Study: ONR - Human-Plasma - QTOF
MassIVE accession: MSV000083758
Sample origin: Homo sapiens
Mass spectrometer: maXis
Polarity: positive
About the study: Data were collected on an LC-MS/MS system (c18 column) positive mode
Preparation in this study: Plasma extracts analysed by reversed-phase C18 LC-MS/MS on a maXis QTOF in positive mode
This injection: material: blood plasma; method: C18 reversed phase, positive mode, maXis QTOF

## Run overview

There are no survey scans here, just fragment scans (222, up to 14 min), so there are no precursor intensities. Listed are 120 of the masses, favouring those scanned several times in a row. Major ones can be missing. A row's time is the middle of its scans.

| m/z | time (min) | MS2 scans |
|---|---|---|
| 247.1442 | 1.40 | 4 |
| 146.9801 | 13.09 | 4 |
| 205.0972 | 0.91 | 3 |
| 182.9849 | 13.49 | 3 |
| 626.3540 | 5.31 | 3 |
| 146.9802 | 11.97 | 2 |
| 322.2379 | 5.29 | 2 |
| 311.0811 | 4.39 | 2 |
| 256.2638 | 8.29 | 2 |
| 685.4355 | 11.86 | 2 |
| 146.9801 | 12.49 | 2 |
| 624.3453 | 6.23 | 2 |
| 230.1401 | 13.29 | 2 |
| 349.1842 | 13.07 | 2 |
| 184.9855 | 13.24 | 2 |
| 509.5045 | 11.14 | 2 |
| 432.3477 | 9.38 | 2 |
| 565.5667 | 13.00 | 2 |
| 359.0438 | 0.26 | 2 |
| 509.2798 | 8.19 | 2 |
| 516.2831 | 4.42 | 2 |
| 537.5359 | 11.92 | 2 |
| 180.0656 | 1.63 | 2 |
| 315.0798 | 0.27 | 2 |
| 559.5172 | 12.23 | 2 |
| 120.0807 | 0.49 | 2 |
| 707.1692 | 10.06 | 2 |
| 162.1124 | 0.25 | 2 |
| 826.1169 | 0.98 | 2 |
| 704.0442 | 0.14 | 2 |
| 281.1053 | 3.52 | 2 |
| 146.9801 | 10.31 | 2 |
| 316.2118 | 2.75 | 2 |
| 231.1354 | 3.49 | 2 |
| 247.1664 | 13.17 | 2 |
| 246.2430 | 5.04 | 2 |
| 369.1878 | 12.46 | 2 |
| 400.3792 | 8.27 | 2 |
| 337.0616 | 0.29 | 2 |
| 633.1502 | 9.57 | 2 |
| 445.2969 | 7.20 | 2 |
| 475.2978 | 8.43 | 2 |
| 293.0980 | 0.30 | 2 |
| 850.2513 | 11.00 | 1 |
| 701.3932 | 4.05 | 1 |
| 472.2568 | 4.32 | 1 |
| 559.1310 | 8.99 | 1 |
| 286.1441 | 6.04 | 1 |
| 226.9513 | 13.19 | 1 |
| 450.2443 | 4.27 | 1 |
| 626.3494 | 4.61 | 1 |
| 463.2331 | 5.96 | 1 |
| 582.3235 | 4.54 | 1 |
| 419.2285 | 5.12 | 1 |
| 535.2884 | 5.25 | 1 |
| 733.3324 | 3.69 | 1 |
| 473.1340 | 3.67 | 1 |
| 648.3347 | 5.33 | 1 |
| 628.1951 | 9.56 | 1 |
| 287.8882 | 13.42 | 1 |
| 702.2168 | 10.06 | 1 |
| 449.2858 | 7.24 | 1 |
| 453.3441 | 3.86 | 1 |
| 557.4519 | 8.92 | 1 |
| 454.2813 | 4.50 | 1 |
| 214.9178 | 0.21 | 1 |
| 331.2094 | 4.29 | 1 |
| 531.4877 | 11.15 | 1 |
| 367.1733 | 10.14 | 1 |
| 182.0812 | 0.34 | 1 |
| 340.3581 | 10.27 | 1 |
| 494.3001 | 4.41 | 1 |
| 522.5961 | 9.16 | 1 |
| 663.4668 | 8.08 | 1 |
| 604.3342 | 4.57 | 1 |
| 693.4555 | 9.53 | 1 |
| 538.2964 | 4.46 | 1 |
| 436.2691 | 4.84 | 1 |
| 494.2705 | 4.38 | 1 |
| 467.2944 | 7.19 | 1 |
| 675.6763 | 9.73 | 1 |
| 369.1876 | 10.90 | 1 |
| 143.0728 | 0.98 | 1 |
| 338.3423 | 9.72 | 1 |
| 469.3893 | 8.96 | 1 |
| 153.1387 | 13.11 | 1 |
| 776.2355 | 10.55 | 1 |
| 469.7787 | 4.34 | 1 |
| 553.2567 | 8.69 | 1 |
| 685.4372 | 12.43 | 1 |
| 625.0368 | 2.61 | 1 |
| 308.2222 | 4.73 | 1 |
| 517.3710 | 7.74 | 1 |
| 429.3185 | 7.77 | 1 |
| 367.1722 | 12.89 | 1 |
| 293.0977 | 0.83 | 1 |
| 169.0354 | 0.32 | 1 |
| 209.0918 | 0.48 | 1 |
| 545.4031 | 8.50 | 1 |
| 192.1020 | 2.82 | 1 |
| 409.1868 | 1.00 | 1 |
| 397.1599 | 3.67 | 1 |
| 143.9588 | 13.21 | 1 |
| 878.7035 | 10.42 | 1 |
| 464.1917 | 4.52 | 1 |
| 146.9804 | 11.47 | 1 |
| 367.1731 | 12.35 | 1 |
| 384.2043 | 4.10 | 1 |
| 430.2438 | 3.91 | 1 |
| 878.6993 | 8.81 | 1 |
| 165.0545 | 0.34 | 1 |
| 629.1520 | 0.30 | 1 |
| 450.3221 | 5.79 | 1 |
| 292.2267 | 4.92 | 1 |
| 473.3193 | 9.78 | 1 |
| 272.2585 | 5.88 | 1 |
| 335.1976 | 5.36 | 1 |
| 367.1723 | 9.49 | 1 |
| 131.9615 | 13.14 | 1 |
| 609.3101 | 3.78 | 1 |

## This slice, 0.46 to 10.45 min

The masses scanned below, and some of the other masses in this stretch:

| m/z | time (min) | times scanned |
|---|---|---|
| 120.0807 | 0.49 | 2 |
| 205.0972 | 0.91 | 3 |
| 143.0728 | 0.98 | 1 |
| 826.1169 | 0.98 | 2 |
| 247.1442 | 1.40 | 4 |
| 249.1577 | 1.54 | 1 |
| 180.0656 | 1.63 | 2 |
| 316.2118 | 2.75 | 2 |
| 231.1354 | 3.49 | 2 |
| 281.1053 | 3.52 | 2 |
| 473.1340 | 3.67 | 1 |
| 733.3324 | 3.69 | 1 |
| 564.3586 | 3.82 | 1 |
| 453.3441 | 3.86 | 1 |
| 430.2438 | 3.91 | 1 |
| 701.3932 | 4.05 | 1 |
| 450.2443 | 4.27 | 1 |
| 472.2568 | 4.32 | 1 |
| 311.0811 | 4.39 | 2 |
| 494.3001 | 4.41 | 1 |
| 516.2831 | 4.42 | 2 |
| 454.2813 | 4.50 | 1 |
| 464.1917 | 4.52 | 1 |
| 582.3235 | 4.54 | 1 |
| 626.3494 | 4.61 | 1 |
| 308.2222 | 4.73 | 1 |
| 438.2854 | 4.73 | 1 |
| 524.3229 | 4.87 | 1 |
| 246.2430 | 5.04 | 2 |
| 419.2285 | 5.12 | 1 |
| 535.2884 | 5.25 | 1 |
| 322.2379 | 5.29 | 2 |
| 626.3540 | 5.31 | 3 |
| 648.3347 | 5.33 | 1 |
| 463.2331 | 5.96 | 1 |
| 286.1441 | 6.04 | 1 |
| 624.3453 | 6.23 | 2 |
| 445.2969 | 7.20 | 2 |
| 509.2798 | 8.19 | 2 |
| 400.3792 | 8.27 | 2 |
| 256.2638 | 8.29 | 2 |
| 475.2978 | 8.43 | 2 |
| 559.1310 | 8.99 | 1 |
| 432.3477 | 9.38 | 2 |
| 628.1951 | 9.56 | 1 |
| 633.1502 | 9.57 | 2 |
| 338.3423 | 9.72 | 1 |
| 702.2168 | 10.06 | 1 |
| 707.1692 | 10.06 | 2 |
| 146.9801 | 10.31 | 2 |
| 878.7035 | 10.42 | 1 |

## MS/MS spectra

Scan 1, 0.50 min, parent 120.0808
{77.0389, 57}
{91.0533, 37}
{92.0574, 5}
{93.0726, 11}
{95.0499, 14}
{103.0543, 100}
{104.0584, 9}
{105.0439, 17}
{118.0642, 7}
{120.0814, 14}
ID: The ion is C8H10N+. A better scan would help confirm this.
Annotated peaks: 77.0389 C6H5+; 91.0533 C7H7+; 103.0543 C8H7+; 120.0814 C8H10N+ (precursor)

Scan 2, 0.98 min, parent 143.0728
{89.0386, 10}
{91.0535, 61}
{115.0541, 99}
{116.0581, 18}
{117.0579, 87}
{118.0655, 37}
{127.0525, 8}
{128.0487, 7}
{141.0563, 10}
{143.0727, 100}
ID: By mass alone: 115.0541 C9H7+, 89.0386 C7H5+.

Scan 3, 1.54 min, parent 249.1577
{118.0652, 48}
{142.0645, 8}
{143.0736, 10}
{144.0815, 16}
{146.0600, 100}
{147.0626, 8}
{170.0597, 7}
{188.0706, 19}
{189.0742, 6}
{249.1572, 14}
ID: Ion formula probably C12H22N2NaO2+. This ion alone may not settle the call. Much of the strong signal is not assigned to this ion.

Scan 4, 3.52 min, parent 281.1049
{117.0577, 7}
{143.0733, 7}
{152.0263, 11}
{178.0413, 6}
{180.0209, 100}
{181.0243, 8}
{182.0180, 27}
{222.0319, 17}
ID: The ion is C14H18ClN2O2+. Class: Carboxylic acids and derivatives.
Annotated peaks: 152.0263 C8H7ClN+; 178.0413 C10H9ClN+; 180.0209 C9H7ClNO+; 222.0319 C11H9ClNO2+

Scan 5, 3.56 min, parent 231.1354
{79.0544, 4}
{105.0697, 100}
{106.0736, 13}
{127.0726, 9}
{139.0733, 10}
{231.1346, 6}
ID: Tentatively 2-N-[(2-methylphenyl)methyl]-1,3,5-triazine-2,4,6-triamine, Cc1ccccc1CNc1nc(N)nc(N)n1 (C11H14N6, [M+H]+).
Annotated peaks: 79.0544 C6H7+; 231.1346 C11H15N6+ (precursor)
Ranked candidates for C11H14N6 [M+H]+: 2-N-[(2-methylphenyl)methyl]-1,3,5-triazine-2,4,6-triamine, Cc1ccccc1CNc1nc(N)nc(N)n1 (0.50); 2-N-[(4-methylphenyl)methyl]-1,3,5-triazine-2,4,6-triamine, Cc1ccc(CNc2nc(N)nc(N)n2)cc1 (0.04); not listed (0.46)

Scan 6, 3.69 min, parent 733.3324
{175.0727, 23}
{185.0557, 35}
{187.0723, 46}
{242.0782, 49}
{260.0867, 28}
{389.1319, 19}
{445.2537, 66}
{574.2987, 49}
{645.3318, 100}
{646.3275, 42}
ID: No confident match or formula.

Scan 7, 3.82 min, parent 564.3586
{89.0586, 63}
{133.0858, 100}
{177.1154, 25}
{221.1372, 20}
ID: The ion is C24H54NO13+. Class: Organooxygen compounds.
Annotated peaks: 133.0858 C6H13O3+; 177.1154 C11H15NO+•

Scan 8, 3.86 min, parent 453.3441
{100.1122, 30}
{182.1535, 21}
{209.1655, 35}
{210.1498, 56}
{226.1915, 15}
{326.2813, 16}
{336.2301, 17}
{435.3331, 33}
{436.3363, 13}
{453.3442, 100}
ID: The ion is C24H45N4O4+.
Annotated peaks: 100.1122 C6H14N+; 182.1535 C11H20NO+; 209.1655 C12H21N2O+; 226.1915 C12H24N3O+; 435.3331 C24H43N4O3+; 453.3442 C24H45N4O4+ (precursor)

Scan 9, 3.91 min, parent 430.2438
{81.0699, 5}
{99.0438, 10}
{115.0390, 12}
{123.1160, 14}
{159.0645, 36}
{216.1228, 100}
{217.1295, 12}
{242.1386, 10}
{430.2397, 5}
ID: [M+H]+ of C21H35NO8, probably COC(=O)CCC(=O)OCCN1C(C)(C)CC(OC(=O)CCC(=O)OC)CC1(C)C.
Annotated peaks: 81.0699 C6H9+; 99.0438 C5H7O2+; 115.0390 C5H7O3+ (piece *C(=O)CCC(=O)OC); 123.1160 C9H15+; 159.0645 C7H11O4+ (piece *CCOC(=O)CCC(=O)OC); 216.1228 C10H18NO4+; 242.1386 C12H20NO4+; 430.2397 C21H36NO8+ (precursor)
Ranked candidates for C21H35NO8 [M+H]+: COC(=O)CCC(=O)OCCN1C(C)(C)CC(OC(=O)CCC(=O)OC)CC1(C)C (0.78); not listed (0.22)

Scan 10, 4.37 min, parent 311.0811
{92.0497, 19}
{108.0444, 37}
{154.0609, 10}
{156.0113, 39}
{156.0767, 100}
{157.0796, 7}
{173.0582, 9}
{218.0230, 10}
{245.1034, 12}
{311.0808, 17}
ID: [M+H]+ of C12H14N4O4S, probably Sulfadimethoxine, COc1cc(NS(=O)(=O)c2ccc(N)cc2)nc(OC)n1.
Annotated peaks: 92.0497 C6H6N+ (piece *c1ccc(N)cc1); 108.0444 C6H6NO+; 154.0609 C6H8N3O2+ (piece *Nc1cc(OC)nc(OC)n1); 156.0113 C6H6NO2S+ (piece *S(=O)(=O)c1ccc(N)cc1); 156.0767 C6H10N3O2+ (piece *Nc1cc(OC)nc(OC)n1); 218.0230 C6H8N3O4S+ (piece *S(=O)(=O)Nc1cc(OC)nc(OC)n1); 245.1034 C12H13N4O2+; 311.0808 C12H15N4O4S+ (precursor)
Ranked candidates for C12H14N4O4S [M+H]+: Sulfadimethoxine, COc1cc(NS(=O)(=O)c2ccc(N)cc2)nc(OC)n1 (0.79); sulphamoprine, COc1cc(OC)nc(NS(=O)(=O)c2ccc(N)cc2)n1 (0.09); Sulfadoxine, COc1ncnc(NS(=O)(=O)c2ccc(N)cc2)c1OC (0.05); not listed (0.07)

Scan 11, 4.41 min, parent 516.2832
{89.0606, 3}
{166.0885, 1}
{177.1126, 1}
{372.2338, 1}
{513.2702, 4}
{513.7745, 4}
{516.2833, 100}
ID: Ion formula probably C22H46NO10S+. A better scan would help confirm this.

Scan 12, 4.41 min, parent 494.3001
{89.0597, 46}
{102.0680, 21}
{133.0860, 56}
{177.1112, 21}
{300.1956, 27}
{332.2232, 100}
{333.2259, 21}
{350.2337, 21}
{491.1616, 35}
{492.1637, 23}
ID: By mass alone: 133.0860 C6H13O3+, 89.0597 C4H9O2+.

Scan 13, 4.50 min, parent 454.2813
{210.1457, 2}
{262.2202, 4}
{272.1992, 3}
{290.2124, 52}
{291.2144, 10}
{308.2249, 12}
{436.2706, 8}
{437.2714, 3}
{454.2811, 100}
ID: C24H40NO7+; most likely C24H39NO7 as [M+H]+. No structure assigned.
Annotated peaks: 290.2124 C18H28NO2+; 436.2706 C24H38NO6+; 454.2811 C24H40NO7+ (precursor)

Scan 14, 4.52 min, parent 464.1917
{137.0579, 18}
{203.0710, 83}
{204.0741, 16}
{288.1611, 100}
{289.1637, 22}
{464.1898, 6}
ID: The ion is C23H30NO9+. A better scan would help confirm this.

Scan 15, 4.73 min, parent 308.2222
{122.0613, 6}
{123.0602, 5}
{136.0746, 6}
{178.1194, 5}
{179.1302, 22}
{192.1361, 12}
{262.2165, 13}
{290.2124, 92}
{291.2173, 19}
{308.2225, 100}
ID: C18H30NO3+; most likely C18H29NO3 as [M+H]+. No structure assigned. A better scan would help confirm this.
Annotated peaks: 136.0746 C8H10NO+; 179.1302 C11H17NO+•; 262.2165 C17H28NO+; 290.2124 C18H28NO2+; 308.2225 C18H30NO3+ (precursor)
Ranked candidates for C18H29NO3 [M+H]+: 1-hydroxy-12-(5-hydroxy-6-methylpyridin-2-yl)dodecan-6-one, Cc1nc(CCCCCCC(=O)CCCCCO)ccc1O (0.05); 12-(4-hydroxyanilino)dodecanoic acid, O=C(O)CCCCCCCCCCCNc1ccc(O)cc1 (0.03); O=C(O)CC1(CN2CC3(CCCCC3)CC2=O)CCCCC1 (0.03); not listed (0.89)

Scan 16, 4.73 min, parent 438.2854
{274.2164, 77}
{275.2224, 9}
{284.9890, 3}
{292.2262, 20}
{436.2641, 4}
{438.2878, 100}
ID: Precursor loses C6H10O4 to 292.2262. Candidate ion formulas, none certain: C24H40NO6+, score 0.68. Assuming C24H40NO6+: assigned product ions: 292.2262 C18H30NO2+, 274.2164 C18H28NO+.

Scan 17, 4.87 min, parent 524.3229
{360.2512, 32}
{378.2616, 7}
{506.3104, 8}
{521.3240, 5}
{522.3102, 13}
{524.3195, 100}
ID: C28H46NO8+; most likely C28H45NO8 as [M+H]+. No structure assigned.
Annotated peaks: 506.3104 C28H44NO7+; 524.3195 C28H46NO8+ (precursor)

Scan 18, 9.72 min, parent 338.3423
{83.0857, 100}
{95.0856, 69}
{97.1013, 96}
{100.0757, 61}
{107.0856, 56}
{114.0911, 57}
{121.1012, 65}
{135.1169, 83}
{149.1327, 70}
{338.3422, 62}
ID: The ion is C22H44NO+. Class: Fatty Acyls.
Annotated peaks: 83.0857 C6H11+; 95.0856 C7H11+; 97.1013 C7H13+; 100.0757 C5H10NO+; 107.0856 C8H11+; 114.0911 C6H12NO+; 121.1012 C9H13+; 135.1169 C10H15+; 149.1327 C11H17+; 338.3422 C22H44NO+ (precursor)

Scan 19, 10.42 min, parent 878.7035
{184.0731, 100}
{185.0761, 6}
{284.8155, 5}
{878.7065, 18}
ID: ether phosphatidylcholine; PC O-44:5; C52H96NO7P; [M+H]+.
Annotated peaks: 184.0731 C5H15NO4P+; 878.7065 C52H97NO7P+ (precursor)

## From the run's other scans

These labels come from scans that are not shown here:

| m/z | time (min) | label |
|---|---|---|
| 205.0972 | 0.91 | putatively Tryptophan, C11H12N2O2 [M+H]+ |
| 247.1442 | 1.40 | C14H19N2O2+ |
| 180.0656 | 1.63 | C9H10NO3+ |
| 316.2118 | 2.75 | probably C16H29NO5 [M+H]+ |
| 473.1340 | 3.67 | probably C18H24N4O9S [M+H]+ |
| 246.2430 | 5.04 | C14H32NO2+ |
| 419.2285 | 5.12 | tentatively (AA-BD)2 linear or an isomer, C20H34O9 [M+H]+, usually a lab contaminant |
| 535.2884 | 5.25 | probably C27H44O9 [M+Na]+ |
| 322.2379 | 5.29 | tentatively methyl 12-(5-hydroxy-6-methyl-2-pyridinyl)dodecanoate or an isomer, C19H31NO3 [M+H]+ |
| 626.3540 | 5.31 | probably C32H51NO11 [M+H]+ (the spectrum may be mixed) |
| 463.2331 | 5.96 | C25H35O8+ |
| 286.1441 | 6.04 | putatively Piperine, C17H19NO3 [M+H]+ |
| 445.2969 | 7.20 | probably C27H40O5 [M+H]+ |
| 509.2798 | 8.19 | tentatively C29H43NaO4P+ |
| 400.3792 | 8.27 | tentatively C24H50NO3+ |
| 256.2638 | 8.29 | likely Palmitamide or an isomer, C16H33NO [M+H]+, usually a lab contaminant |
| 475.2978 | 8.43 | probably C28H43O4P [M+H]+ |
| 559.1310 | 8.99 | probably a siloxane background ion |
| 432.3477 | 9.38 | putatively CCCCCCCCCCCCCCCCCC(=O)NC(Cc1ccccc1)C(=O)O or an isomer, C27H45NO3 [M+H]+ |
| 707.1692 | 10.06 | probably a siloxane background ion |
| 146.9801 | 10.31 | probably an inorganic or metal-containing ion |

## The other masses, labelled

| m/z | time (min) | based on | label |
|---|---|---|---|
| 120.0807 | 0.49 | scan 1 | probably C8H10N+ |
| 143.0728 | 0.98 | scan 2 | unassigned |
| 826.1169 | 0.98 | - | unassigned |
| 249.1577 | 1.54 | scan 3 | tentatively C12H22N2NaO2+ (the spectrum may be mixed) |
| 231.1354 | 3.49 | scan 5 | tentatively 2-N-[(2-methylphenyl)methyl]-1,3,5-triazine-2,4,6-triamine, C11H14N6 [M+H]+ |
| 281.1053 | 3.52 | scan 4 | C14H18ClN2O2+ |
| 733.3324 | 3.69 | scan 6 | unassigned |
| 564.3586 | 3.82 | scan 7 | C24H54NO13+ |
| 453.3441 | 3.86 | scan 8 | C24H45N4O4+ |
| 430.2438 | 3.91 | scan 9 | likely COC(=O)CCC(=O)OCCN1C(C)(C)CC(OC(=O)CCC(=O)OC)CC1(C)C, C21H35NO8 [M+H]+, usually a lab contaminant |
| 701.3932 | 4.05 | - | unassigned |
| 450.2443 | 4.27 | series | likely an ethoxylated polymer, one of a series with steps of C2H4O |
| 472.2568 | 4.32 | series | likely an ethoxylated polymer, one of a series with steps of C2H4O |
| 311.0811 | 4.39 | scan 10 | likely Sulfadimethoxine, C12H14N4O4S [M+H]+, often an added standard |
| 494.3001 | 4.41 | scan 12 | unassigned |
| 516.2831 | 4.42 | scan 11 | tentatively C22H46NO10S+, in a PEG-type series, so probably a contaminant |
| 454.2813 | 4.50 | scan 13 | probably C24H39NO7 [M+H]+ |
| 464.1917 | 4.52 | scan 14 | probably C23H30NO9+ |
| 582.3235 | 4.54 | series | likely an ethoxylated polymer, one of a series with steps of C2H4O |
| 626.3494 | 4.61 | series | likely an ethoxylated polymer, one of a series with steps of C2H4O |
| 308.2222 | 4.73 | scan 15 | probably C18H29NO3 [M+H]+ |
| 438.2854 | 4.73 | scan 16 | unassigned |
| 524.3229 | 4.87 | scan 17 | probably C28H45NO8 [M+H]+ |
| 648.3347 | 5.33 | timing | probably [M+Na]+ of the molecule that gives 626.3540 (C32H51NO11) |
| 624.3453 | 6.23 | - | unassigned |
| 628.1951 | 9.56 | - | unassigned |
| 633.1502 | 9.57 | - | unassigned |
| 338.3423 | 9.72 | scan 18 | C22H44NO+ |
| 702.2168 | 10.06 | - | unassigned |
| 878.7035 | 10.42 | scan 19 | PC O-44:5, C52H96NO7P [M+H]+ |

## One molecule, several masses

- At 5.31 min, 2 masses probably come from one molecule, C32H51NO11: 626.3540 [M+H]+ and 648.3347 [M+Na]+.